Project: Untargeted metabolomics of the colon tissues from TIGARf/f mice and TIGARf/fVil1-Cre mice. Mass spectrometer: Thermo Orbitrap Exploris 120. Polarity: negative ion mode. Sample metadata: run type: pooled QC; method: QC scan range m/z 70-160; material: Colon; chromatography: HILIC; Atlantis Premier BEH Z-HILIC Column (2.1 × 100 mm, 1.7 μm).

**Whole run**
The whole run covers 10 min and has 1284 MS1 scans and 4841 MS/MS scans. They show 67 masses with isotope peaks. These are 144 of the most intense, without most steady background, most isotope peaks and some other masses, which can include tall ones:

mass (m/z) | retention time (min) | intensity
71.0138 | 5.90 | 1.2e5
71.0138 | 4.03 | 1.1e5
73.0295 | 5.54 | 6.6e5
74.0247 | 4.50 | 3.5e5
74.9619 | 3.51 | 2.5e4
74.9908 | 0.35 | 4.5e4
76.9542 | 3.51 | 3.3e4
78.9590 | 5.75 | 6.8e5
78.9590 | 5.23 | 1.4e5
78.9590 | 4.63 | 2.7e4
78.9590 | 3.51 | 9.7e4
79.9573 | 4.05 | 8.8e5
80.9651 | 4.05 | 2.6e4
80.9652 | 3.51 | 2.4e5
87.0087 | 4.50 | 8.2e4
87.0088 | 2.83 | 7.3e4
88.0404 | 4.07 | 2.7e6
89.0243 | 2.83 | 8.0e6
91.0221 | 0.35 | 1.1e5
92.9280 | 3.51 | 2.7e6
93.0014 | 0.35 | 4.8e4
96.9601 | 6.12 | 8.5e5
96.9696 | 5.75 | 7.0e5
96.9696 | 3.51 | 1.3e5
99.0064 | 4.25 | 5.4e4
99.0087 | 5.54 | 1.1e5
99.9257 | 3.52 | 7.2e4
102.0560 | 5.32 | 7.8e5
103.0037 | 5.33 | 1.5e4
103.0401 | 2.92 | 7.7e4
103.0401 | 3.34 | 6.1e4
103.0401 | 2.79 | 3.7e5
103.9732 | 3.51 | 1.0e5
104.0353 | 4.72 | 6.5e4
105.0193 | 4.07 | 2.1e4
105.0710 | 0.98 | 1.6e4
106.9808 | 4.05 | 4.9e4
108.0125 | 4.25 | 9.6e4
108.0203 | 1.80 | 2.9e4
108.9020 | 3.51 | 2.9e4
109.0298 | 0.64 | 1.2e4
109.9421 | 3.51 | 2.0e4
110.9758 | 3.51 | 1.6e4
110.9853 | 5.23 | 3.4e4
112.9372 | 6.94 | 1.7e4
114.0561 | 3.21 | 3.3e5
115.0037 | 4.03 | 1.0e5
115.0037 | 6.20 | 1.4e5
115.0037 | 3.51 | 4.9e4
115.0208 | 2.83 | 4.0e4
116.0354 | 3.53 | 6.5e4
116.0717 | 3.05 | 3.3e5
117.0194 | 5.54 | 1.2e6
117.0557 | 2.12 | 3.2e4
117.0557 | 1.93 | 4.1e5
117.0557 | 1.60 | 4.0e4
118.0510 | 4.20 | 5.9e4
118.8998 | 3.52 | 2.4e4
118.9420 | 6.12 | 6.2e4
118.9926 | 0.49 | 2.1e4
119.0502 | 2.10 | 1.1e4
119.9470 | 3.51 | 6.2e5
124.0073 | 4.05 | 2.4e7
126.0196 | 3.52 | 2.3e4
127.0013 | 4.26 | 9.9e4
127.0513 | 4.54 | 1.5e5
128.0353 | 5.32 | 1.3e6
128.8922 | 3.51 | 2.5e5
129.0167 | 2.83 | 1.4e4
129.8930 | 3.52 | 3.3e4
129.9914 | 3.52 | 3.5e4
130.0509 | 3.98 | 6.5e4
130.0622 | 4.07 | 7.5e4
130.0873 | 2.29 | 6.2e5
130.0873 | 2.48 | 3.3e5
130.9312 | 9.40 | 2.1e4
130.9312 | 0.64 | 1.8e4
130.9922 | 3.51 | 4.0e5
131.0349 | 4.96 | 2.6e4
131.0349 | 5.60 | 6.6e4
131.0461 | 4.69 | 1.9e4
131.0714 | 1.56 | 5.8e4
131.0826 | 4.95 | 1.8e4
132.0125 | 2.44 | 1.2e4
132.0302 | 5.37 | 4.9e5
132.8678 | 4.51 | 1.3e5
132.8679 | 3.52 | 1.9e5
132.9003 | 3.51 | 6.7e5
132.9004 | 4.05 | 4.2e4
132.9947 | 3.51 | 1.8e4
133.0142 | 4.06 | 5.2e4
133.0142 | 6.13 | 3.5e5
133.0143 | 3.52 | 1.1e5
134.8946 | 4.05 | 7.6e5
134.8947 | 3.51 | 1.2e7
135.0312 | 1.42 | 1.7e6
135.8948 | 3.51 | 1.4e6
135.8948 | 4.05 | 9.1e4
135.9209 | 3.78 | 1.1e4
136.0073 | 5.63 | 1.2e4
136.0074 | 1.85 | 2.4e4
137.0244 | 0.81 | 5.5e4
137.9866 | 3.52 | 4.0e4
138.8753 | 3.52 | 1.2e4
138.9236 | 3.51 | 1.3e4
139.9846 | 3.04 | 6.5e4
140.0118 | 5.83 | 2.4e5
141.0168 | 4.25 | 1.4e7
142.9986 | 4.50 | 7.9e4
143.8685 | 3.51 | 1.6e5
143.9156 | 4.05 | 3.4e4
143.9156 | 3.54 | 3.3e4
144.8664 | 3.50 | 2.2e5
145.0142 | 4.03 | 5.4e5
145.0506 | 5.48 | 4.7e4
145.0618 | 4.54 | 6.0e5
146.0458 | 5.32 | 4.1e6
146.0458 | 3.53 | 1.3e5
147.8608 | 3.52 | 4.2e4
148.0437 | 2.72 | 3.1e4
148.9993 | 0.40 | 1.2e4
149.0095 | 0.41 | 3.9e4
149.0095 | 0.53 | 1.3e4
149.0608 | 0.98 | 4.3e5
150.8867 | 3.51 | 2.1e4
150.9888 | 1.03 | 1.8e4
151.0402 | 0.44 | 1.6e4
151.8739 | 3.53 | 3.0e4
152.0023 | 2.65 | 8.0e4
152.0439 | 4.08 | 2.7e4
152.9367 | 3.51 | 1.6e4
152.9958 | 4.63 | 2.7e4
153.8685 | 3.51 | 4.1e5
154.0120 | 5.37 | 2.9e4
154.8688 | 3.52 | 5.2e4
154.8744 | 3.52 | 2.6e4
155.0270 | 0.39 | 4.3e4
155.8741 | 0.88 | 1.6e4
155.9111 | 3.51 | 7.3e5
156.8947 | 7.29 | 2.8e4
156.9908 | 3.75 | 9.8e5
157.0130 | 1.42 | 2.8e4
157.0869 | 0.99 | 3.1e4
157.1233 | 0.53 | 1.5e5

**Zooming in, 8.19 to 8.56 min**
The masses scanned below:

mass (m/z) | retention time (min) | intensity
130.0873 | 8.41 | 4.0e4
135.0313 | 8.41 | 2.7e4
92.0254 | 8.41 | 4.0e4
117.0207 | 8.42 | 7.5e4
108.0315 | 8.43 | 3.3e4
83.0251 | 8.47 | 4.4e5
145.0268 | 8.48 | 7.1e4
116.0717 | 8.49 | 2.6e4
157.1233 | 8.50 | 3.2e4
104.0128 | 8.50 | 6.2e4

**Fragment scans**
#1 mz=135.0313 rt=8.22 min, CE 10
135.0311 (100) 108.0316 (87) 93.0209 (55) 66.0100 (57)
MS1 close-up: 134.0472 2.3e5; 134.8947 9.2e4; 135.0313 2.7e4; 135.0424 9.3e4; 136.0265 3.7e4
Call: Precursor loses C2H2O to 93.0209. Composition C5H3N4O-; not identified further. Confidence 1.00. The spectrum may be mixed.

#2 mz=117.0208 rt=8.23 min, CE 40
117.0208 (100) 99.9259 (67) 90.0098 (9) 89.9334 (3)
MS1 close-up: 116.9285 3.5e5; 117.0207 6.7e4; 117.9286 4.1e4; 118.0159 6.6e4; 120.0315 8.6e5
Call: Likely inorganic or metal-containing ion. This scan alone may not settle the call. Confidence 0.78. The spectrum may be mixed.

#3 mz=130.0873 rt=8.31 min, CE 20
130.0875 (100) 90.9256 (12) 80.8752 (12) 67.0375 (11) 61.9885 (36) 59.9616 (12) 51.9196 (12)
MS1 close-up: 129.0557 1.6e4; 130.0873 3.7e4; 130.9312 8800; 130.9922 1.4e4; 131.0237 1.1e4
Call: Best ion formula, uncertain: C6H12NO2-.

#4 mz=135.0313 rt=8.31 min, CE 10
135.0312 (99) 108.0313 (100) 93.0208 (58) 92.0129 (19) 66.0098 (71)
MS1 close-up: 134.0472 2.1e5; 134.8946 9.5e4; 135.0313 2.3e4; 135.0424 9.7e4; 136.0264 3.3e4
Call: Precursor loses C2H2O to 93.0208. Composition C5H3N4O-; not identified further. Confidence 1.00. The spectrum may be mixed.

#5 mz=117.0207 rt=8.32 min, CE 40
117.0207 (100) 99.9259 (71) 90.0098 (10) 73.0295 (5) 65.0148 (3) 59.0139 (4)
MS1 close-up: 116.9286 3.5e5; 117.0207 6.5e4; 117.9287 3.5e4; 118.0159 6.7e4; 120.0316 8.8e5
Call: Likely inorganic or metal-containing ion. Confidence 0.80. The spectrum may be mixed.

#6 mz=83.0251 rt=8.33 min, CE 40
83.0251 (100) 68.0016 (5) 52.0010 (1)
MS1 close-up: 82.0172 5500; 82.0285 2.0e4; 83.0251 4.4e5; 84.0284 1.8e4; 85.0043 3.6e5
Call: Ion C3H3N2O-, likely [M-H]- of C3H4N2O; structure open. This scan alone may not settle the call. Confidence 0.85.

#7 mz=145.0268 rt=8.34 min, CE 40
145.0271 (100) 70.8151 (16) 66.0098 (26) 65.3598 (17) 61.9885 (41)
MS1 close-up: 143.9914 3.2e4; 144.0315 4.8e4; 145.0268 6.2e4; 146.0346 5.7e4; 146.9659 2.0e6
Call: Best ion formula, uncertain: C5HN6-. Possibly formed in the source.

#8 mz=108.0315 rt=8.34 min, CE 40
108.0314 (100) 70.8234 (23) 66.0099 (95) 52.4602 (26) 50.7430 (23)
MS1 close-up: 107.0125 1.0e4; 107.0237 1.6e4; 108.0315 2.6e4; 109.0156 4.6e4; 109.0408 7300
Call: Ion C3H2N5-, likely [M-H]- of C3H3N5; structure open. This scan alone may not settle the call. Confidence 0.85.

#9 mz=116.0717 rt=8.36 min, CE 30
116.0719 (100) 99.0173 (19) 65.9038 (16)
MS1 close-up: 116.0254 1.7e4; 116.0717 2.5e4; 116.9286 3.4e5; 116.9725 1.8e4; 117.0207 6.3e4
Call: Best ion formula, uncertain: C5H10NO2-. This scan alone may not settle the call. The spectrum may be mixed.

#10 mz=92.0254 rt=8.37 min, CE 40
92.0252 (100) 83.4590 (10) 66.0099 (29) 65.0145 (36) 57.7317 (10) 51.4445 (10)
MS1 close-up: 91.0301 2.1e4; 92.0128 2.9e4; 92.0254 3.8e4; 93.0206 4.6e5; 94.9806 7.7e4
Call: Precursor loses HCN to 65.0145. Ion C4H2N3-, likely [M-H]- of C4H3N3; structure open. Confidence 0.99.

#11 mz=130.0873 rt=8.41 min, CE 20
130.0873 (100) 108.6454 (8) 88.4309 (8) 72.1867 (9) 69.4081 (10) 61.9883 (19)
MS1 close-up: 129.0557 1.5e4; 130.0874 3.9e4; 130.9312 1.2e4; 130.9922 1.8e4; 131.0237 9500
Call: Best ion formula, uncertain: C6H12NO2-. This scan alone may not settle the call.

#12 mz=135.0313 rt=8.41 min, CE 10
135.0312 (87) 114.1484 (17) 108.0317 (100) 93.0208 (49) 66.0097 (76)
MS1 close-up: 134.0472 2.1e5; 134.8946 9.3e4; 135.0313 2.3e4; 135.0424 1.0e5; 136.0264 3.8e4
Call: Precursor loses C2H2O to 93.0208. Composition C5H3N4O-; not identified further. Confidence 1.00. The spectrum may be mixed.

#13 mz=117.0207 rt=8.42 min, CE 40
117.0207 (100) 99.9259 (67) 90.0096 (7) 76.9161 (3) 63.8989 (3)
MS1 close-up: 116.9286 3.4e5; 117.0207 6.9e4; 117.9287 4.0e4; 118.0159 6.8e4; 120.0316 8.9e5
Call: Likely inorganic or metal-containing ion. Confidence 0.65. The spectrum may be mixed.

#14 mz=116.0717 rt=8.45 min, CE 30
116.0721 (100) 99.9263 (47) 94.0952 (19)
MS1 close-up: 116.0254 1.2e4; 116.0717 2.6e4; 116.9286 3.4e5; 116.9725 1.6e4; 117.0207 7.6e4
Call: Best ion formula, uncertain: C5H10NO2-. This scan alone may not settle the call. The spectrum may be mixed.

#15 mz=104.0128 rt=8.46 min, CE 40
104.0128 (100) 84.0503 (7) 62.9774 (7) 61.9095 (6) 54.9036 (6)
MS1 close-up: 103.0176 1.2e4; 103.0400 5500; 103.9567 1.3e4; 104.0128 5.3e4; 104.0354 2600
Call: Likely inorganic or metal-containing ion. Confidence 0.65.

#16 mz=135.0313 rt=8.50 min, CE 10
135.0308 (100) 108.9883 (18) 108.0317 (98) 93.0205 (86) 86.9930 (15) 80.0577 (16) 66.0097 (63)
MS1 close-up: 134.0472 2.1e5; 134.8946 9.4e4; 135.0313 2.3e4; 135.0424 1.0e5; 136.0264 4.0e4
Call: Precursor loses C2H2O to 93.0205. Composition C5H3N4O-; not identified further. Confidence 1.00. The spectrum may be mixed.

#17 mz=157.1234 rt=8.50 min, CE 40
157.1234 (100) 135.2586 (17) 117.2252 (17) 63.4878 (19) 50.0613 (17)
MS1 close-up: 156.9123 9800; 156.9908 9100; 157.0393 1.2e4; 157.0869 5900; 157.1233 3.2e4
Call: Composition C9H17O2-; not identified further. This scan alone may not settle the call. The spectrum may be mixed.

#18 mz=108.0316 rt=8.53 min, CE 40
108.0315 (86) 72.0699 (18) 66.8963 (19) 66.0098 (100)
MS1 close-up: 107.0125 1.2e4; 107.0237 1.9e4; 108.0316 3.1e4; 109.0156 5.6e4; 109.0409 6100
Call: Ion C3H2N5-, likely [M-H]- of C3H3N5; structure open. Confidence 0.91.

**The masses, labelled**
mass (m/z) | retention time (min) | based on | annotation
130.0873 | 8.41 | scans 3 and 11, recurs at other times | tentatively C6H12NO2- (perhaps background, or a peak's tail)
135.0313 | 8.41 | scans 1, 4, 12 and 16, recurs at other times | C5H3N4O- (the spectrum may be mixed) (perhaps background, or a peak's tail)
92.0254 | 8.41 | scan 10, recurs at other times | probably C4H3N3 [M-H]- (perhaps background, or a peak's tail)
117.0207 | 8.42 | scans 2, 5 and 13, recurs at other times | probably an inorganic or metal-containing ion (perhaps background, or a peak's tail)
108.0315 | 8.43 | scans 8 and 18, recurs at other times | probably C3H3N5 [M-H]- (perhaps background, or a peak's tail)
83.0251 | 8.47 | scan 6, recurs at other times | probably C3H4N2O [M-H]- (perhaps background, or a peak's tail)
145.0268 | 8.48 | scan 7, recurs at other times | tentatively C5HN6- (perhaps background, or a peak's tail)
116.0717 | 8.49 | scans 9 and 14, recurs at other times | tentatively C5H10NO2- (the spectrum may be mixed) (perhaps background, or a peak's tail)
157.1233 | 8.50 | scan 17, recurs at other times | probably C9H17O2- (the spectrum may be mixed) (perhaps background, or a peak's tail)
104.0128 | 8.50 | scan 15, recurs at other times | probably an inorganic or metal-containing ion (perhaps background, or a peak's tail)